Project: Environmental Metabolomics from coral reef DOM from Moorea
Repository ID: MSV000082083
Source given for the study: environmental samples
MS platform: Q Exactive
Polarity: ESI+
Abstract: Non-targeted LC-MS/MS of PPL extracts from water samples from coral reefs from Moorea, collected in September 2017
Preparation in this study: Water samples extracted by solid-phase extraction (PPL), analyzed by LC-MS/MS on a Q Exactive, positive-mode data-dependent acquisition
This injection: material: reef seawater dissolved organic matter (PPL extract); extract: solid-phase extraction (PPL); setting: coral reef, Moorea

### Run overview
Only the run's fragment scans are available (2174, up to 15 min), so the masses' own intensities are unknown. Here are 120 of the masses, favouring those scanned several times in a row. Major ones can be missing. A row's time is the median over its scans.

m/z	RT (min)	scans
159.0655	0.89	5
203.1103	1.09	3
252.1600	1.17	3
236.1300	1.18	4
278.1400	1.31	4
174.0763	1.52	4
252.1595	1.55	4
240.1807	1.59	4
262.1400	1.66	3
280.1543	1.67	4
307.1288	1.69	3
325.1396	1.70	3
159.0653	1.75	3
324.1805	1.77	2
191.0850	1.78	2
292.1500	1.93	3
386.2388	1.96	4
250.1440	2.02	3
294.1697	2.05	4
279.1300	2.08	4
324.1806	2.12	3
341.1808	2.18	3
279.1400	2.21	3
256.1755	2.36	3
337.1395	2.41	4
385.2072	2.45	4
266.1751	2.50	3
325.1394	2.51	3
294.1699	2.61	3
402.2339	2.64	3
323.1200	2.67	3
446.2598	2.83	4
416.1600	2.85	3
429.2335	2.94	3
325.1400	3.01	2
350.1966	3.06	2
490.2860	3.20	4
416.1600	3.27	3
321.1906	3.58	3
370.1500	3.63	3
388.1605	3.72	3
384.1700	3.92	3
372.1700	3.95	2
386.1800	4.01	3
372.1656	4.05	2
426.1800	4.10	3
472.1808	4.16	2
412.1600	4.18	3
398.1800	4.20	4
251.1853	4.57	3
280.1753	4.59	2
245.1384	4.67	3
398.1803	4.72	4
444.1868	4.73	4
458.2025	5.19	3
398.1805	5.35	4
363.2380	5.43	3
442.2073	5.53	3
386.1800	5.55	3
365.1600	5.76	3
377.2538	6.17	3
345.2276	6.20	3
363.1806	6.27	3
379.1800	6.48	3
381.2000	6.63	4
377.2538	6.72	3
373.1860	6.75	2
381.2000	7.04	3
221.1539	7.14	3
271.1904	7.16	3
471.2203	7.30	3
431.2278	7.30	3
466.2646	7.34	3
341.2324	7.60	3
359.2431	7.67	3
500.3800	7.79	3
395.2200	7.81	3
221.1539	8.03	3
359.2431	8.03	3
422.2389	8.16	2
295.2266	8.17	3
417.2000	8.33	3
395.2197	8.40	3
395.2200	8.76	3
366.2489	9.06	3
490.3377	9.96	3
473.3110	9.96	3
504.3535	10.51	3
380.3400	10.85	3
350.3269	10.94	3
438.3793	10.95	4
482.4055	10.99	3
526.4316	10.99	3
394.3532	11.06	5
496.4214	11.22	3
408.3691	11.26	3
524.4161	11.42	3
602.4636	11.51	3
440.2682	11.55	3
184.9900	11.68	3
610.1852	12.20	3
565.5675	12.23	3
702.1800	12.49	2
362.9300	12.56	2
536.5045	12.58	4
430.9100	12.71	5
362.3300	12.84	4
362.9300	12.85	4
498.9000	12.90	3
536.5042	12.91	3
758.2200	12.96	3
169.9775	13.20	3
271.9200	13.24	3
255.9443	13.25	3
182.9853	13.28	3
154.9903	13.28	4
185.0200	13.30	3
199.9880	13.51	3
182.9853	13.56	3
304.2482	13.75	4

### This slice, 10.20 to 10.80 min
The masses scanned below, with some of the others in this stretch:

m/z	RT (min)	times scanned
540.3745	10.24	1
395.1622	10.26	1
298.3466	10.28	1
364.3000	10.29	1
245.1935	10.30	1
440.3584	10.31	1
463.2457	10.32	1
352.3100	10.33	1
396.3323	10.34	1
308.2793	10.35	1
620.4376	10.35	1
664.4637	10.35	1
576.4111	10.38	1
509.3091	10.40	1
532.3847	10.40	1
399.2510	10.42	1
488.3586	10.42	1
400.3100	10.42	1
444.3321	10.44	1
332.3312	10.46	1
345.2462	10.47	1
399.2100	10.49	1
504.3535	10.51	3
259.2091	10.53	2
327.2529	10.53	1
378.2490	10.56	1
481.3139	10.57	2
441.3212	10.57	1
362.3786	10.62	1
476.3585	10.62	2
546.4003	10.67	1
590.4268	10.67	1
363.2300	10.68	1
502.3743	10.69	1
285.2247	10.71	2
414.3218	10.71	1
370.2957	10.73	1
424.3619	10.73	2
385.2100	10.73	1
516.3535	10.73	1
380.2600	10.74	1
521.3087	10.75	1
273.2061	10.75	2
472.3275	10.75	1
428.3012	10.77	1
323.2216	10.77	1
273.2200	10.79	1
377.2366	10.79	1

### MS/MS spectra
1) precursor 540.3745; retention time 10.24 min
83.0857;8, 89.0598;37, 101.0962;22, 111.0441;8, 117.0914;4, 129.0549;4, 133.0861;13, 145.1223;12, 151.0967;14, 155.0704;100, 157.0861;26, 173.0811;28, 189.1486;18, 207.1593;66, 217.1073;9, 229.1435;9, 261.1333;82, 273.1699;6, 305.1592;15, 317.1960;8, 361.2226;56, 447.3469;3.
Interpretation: Peaks explained: 261.1333 C12H21O6+, 207.1593 C10H23O4+, 155.0704 C8H11O3+, 89.0598 C4H9O2+. Ion C26H54NO10+, likely [M+NH4]+ of C26H50O10; structure open. (p = 0.98).
Possible structures for C26H50O10 [M+NH4]+ (probability): bis[2-[2-(2-butoxyethoxy)ethoxy]ethyl] hexanedioate, CCCCOCCOCCOCCOC(=O)CCCCC(=O)OCCOCCOCCOCCCC (0.47); other (0.53)

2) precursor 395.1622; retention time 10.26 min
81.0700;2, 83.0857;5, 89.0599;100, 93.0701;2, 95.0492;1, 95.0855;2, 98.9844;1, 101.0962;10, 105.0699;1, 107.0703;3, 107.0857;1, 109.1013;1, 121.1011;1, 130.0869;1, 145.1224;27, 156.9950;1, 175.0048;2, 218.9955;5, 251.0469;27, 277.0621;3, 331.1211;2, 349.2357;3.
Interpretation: Fragments: 251.0469 C12H12O4P+, 145.1224 C8H17O2+, 101.0962 C6H13O+, 89.0599 C4H9O2+, 83.0857 C6H11+. Ion C20H28O6P+, likely [M+H]+ of C20H27O6P; structure open. (p = 0.93). Likely class: Organic phosphoric acids and derivatives.
Possible structures for C20H27O6P [M+H]+ (probability): CCCCOCCOCCOP(=O)(Oc1ccccc1)Oc1ccccc1 (in silico) (0.20); other (0.80)

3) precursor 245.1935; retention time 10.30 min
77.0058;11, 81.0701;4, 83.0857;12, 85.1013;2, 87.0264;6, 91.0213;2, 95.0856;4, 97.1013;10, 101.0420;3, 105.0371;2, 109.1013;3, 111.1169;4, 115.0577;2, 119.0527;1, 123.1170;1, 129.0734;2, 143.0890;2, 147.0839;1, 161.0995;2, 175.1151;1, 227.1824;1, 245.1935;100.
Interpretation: Ion C14H29OS+, likely [M+H]+ of C14H28OS; structure open. (p = 0.90)

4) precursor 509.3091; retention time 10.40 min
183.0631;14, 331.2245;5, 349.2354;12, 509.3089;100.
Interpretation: Ion C26H46NaO8+, likely [M+Na]+ of C26H46O8; structure open. (p = 0.93)

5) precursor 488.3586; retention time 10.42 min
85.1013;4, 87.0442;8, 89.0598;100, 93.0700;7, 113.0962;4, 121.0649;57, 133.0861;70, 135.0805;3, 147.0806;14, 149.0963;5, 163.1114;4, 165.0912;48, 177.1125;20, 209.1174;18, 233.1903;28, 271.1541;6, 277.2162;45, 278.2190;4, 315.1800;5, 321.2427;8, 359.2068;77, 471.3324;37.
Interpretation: Losses from the precursor: NH3 to 471.3324. Peaks explained: 471.3324 C26H47O7+, 359.2068 C18H31O7+, 233.1903 C16H25O+, 209.1174 C12H17O3+, 165.0912 C10H13O2+, 121.0649 C8H9O+. Likely CC(C)(C)CC(C)(C)c1ccc(OCCOCCOCCOCCOCCOCCO)cc1 (C26H46O7, [M+NH4]+). (p = 0.78). Likely class: Benzene and substituted derivatives.
Possible structures for C26H46O7 [M+NH4]+ (probability): CC(C)(C)CC(C)(C)c1ccc(OCCOCCOCCOCCOCCOCCO)cc1 (0.78); other (0.22)

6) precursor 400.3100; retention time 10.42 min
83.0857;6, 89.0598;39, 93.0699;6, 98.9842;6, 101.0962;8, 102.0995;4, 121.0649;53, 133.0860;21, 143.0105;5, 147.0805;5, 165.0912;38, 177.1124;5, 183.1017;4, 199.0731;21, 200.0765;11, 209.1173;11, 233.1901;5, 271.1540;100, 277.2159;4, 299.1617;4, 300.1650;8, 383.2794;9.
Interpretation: By mass alone: 165.0912 C10H13O2+, 133.0860 C6H13O3+, 121.0649 C8H9O+, 101.0962 C6H13O+, 89.0598 C4H9O2+. Formula: undetermined. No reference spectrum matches.

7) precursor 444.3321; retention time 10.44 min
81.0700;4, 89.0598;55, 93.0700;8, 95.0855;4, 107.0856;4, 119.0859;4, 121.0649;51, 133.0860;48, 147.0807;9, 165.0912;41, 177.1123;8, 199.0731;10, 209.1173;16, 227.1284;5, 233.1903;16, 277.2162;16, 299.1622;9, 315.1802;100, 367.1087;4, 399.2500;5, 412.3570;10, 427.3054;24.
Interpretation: Losses from the precursor: NH3 to 427.3054. Peaks explained: 427.3054 C24H43O6+, 315.1802 C16H27O6+, 233.1903 C16H25O+, 209.1173 C12H17O3+, 165.0912 C10H13O2+, 121.0649 C8H9O+. [M+NH4]+ of C24H42O6; a weak lead is CC(C)(C)CC(C)(C)c1ccc(OCCOCCOCCOCCOCCO)cc1 or something close to it. (p = 0.52). Likely class: Benzene and substituted derivatives.
Possible structures for C24H42O6 [M+NH4]+ (probability): CC(C)(C)CC(C)(C)c1ccc(OCCOCCOCCOCCOCCO)cc1 (0.35); other (0.65)

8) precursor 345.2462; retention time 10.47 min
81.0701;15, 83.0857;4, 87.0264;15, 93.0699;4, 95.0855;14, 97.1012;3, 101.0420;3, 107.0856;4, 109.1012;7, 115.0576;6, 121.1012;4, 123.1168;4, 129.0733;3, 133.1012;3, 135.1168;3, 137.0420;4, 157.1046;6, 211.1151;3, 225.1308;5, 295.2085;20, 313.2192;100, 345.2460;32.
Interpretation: Losses from the precursor: CH4O to 313.2192. By mass alone: 109.1012 C8H13+, 95.0855 C7H11+, 81.0701 C6H9+. Ranked ion formulas (unconfirmed): C19H37O3S+, score 0.46. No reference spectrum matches.

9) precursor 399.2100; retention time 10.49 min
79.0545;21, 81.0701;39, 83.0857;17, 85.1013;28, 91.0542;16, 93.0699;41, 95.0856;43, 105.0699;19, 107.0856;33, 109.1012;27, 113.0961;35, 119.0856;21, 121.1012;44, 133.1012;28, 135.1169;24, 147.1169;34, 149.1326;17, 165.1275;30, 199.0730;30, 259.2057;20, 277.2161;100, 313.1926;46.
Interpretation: By mass alone: 121.1012 C9H13+, 113.0961 C7H13O+, 95.0856 C7H11+, 93.0699 C7H9+, 81.0701 C6H9+. Formula: undetermined. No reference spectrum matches.

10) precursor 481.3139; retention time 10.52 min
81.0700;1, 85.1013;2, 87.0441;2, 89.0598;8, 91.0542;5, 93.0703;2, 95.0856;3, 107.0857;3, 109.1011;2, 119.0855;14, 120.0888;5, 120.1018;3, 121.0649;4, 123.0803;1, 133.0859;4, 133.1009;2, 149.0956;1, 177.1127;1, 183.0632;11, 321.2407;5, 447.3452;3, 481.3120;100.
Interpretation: Best ion formula, uncertain: C25H46NaO7+. The call may need more than this one scan. (p = 0.53)

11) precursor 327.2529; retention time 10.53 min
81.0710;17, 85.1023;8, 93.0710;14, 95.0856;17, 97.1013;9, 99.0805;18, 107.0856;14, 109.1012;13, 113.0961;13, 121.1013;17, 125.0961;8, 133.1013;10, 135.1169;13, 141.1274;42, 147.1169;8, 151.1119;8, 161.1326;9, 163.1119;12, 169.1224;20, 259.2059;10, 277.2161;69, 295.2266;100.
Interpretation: Ion C19H35O4+, likely [M+H]+ of C19H34O4; structure open. (p = 0.96). Likely class: Fatty Acyls.
Possible structures for C19H34O4 [M+H]+ (probability): methyl 9,12-dioxooctadecanoate, CCCCCCC(=O)CCC(=O)CCCCCCCC(=O)OC (0.22); methyl 8,11-dioxooctadecanoate, CCCCCCCC(=O)CCC(=O)CCCCCCC(=O)OC (0.03); other (0.75)

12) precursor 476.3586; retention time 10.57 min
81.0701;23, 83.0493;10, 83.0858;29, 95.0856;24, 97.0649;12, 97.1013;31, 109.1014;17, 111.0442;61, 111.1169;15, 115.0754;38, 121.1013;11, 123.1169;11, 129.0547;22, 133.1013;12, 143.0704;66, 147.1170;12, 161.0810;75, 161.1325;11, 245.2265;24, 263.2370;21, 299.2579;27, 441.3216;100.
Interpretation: Ion C25H50NO7+, likely [M+NH4]+ of C25H46O7; structure open. (p = 1.00) Likely class: Fatty Acyls.

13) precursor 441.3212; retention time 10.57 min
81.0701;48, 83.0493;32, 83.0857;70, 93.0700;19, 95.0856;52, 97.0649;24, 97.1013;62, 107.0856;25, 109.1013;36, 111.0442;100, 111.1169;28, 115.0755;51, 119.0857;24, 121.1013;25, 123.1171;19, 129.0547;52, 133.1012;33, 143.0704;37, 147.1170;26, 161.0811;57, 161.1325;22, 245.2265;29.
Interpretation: Appears at about the same time as scan 12, and together they fit one molecule, C25H46O7, as [M+NH4]+ there and [M+H-H2O]+ here. The ion is then C25H45O6+.

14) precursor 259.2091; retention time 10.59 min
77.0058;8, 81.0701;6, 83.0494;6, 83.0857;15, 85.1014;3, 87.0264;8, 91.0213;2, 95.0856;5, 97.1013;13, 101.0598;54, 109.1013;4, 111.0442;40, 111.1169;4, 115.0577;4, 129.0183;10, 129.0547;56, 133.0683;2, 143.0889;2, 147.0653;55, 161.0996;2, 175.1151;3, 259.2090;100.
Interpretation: Composition C15H31OS+; not identified further. A better scan would help confirm this. Much of the strong signal is not assigned to this ion.

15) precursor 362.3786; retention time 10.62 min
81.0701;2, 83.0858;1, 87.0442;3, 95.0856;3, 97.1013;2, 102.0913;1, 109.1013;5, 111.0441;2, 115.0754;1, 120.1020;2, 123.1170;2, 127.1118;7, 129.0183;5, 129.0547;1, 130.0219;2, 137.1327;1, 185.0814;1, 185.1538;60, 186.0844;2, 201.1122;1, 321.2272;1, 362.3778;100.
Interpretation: Best ion formula, uncertain: C25H48N+. A better scan would help confirm this.

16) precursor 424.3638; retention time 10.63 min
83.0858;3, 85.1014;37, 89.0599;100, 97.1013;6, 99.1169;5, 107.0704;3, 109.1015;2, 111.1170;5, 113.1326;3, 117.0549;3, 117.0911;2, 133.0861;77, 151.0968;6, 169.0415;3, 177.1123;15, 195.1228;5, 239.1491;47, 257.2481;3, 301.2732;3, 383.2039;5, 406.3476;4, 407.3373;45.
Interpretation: Losses from the precursor: NH3 to 407.3373. Likely Laureth-5, CCCCCCCCCCCCOCCOCCOCCOCCOCCO or a close isomer (C22H46O6, [M+NH4]+). (p = 0.82) Likely class: Organooxygen compounds.

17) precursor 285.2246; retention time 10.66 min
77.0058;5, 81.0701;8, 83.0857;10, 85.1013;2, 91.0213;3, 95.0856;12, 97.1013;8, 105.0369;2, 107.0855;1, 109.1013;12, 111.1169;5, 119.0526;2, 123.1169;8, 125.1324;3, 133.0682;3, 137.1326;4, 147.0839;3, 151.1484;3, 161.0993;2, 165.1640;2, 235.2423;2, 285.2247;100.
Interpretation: Assigned product ions: 123.1169 C9H15+, 109.1013 C8H13+, 97.1013 C7H13+, 95.0856 C7H11+, 83.0857 C6H11+, 81.0701 C6H9+. Ion C17H33OS+, likely [M+H]+ of C17H32OS; structure open. (p = 0.91)

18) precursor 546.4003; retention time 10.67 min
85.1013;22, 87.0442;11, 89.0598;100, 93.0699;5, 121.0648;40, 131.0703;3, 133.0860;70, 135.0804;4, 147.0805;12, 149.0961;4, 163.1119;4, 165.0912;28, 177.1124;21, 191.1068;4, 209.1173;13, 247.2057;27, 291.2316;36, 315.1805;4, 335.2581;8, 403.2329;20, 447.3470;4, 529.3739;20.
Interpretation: Losses from the precursor: NH3 to 529.3739. [M+NH4]+ of C29H52O8; a weak lead is CCCCCCCCCc1ccc(OCCOCCOCCOCCOCCOCCOCCO)cc1 or something close to it. (p = 0.52). Likely class: Benzene and substituted derivatives.
Possible structures for C29H52O8 [M+NH4]+ (probability): CCCCCCCCCc1ccc(OCCOCCOCCOCCOCCOCCOCCO)cc1 (0.22); CCCCCCC(C)(C)c1ccc(OCCOCCOCCOCCOCCOCCOCCO)cc1 (0.18); other (0.60)

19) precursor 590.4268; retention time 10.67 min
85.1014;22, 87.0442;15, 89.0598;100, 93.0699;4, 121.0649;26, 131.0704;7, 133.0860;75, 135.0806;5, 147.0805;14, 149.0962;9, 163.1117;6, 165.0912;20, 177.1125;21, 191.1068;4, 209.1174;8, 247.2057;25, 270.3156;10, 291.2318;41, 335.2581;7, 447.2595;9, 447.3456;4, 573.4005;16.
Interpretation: Losses from the precursor: NH3 to 573.4005. [M+NH4]+ of C31H56O9; a weak lead is CCCCCCCCCc1ccc(OCCOCCOCCOCCOCCOCCOCCOCCO)cc1 or something close to it. (p = 0.52). Likely class: Phenol ethers.
Possible structures for C31H56O9 [M+NH4]+ (probability): CCCCCCCCCc1ccc(OCCOCCOCCOCCOCCOCCOCCOCCO)cc1 (0.30); CCCCCCC(C)(C)c1ccc(OCCOCCOCCOCCOCCOCCOCCOCCO)cc1 (0.20); other (0.50)

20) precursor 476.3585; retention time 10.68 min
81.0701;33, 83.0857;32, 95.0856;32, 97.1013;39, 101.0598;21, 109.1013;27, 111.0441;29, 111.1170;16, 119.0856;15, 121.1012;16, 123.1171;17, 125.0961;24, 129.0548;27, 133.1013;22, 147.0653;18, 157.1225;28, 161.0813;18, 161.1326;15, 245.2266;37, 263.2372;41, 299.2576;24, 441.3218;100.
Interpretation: Ion C25H50NO7+, likely [M+NH4]+ of C25H46O7; structure open. (p = 0.95)

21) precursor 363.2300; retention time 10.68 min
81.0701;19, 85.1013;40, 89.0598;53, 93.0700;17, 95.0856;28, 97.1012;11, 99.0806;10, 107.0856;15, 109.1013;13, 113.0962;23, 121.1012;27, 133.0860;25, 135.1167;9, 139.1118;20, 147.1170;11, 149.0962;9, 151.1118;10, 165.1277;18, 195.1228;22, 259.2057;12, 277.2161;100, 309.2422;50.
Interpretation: By mass alone: 133.0860 C6H13O3+, 121.1012 C9H13+, 95.0856 C7H11+, 89.0598 C4H9O2+, 85.1013 C6H13+. Formula: undetermined. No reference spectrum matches.

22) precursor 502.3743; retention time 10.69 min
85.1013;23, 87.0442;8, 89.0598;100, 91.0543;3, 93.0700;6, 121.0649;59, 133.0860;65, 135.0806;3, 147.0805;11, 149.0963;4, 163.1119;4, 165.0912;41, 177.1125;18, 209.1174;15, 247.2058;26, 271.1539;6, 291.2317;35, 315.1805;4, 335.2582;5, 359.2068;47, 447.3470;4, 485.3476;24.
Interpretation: Losses from the precursor: NH3 to 485.3476. Ion C27H52NO7+, likely [M+NH4]+ of C27H48O7; structure open. (p = 1.00). Likely class: Benzene and substituted derivatives.
Possible structures for C27H48O7 [M+NH4]+ (probability): CCCCCCC(C)(C)c1ccc(OCCOCCOCCOCCOCCOCCO)cc1 (0.21); CCCCCCCCCc1ccc(OCCOCCOCCOCCOCCOCCO)cc1 (0.14); other (0.65)

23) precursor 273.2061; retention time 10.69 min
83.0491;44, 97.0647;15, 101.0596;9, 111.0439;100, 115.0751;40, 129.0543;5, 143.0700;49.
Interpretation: Ion C15H29O4+, likely [M+H]+ of C15H28O4; structure open. (p = 0.94) Likely class: Fatty Acyls.

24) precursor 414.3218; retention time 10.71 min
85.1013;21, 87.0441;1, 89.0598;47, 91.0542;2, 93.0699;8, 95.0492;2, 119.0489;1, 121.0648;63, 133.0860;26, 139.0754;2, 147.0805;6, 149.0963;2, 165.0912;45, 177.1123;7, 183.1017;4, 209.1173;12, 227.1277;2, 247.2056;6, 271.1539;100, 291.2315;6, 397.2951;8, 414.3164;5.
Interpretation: Fragment formulas: 271.1539 C14H23O5+, 121.0648 C8H9O+. Ion C23H44NO5+, likely [M+NH4]+ of C23H40O5; structure open. (p = 1.00)

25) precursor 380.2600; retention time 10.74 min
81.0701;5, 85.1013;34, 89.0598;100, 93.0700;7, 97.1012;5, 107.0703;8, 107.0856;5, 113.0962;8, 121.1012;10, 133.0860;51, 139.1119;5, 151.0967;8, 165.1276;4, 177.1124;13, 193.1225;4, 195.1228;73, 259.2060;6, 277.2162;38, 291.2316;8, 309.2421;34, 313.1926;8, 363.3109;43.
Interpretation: By mass alone: 151.0967 C6H15O4+, 133.0860 C6H13O3+, 121.1012 C9H13+, 89.0598 C4H9O2+, 85.1013 C6H13+. Formula: undetermined. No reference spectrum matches.

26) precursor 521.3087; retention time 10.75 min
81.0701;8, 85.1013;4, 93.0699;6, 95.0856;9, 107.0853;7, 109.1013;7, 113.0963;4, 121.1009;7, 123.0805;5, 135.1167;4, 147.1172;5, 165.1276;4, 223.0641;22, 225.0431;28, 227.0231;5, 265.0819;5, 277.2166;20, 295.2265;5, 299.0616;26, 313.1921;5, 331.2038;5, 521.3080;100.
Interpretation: Composition C27H46NaO8+; not identified further. Another ion of the same compound would help confirm this. (p = 0.98)

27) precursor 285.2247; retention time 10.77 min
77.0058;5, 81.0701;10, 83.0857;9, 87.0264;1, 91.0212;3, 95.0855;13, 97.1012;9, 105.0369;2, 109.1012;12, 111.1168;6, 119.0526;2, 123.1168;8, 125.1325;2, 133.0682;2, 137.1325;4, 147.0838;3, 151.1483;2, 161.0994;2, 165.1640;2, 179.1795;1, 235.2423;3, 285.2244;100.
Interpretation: Ion C17H33OS+, likely [M+H]+ of C17H32OS; structure open. (p = 0.91)

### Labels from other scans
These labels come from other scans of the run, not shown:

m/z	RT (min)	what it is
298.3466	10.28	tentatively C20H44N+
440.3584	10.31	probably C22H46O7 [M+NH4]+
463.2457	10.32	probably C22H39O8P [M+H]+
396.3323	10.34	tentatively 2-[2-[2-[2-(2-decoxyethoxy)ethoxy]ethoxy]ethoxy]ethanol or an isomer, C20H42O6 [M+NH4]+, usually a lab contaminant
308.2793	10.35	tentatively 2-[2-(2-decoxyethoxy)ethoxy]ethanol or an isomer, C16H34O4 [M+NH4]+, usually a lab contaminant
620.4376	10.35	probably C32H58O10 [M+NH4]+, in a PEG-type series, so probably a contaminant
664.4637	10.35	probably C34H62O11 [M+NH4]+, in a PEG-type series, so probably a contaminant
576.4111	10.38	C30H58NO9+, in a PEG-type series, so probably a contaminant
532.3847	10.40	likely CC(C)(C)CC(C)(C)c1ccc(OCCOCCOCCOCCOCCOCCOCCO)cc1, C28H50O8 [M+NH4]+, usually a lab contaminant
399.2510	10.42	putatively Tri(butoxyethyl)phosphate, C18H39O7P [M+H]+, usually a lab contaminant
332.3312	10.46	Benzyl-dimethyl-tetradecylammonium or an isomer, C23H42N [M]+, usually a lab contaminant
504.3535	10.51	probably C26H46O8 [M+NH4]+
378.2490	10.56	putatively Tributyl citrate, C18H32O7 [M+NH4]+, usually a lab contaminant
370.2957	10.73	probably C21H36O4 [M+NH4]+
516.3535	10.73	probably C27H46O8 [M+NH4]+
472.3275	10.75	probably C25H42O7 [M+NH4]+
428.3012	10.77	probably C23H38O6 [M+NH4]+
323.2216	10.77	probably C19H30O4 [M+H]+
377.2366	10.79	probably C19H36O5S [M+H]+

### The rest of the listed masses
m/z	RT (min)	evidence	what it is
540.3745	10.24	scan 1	probably C26H50O10 [M+NH4]+
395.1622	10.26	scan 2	probably C20H27O6P [M+H]+
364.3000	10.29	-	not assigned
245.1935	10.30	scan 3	probably C14H28OS [M+H]+
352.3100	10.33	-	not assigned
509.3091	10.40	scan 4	probably C26H46O8 [M+Na]+
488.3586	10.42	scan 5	likely CC(C)(C)CC(C)(C)c1ccc(OCCOCCOCCOCCOCCOCCO)cc1, C26H46O7 [M+NH4]+, usually a lab contaminant
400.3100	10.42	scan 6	not assigned
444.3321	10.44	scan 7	tentatively CC(C)(C)CC(C)(C)c1ccc(OCCOCCOCCOCCOCCO)cc1 or an isomer, C24H42O6 [M+NH4]+, usually a lab contaminant
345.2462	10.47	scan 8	not assigned
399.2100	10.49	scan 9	not assigned
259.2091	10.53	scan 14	probably C15H31OS+ (the spectrum may be mixed)
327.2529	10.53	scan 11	probably C19H34O4 [M+H]+
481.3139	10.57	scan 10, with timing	probably [M+Na]+ of the molecule that gives 476.3585 (C25H46O7)
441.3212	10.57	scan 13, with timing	probably [M+H-H2O]+ of the molecule that gives 476.3585 (C25H46O7)
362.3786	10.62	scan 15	tentatively C25H48N+
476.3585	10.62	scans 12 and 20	probably C25H46O7 [M+NH4]+
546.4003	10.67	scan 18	tentatively CCCCCCCCCc1ccc(OCCOCCOCCOCCOCCOCCOCCO)cc1 or an isomer, C29H52O8 [M+NH4]+, usually a lab contaminant
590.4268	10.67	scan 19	tentatively CCCCCCCCCc1ccc(OCCOCCOCCOCCOCCOCCOCCOCCO)cc1 or an isomer, C31H56O9 [M+NH4]+, usually a lab contaminant
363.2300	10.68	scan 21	not assigned
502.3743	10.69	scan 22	probably C27H48O7 [M+NH4]+
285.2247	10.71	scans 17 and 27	probably C17H32OS [M+H]+
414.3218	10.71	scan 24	probably C23H40O5 [M+NH4]+
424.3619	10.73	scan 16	likely Laureth-5 or an isomer, C22H46O6 [M+NH4]+, usually a lab contaminant
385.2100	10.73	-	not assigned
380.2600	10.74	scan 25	not assigned
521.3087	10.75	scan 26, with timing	probably [M+Na]+ of the molecule that gives 516.3535 (C27H46O8)
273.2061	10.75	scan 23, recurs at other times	probably C15H28O4 [M+H]+ (perhaps background, or a peak's tail)
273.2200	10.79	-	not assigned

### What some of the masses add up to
- At 10.62 min, 3 masses probably come from one molecule, C25H46O7: 476.3585 [M+NH4]+, 481.3139 [M+Na]+ and 441.3212 [M+H-H2O]+.
- At 10.73 min, 2 masses probably come from one molecule, C27H46O8: 516.3535 [M+NH4]+ and 521.3087 [M+Na]+.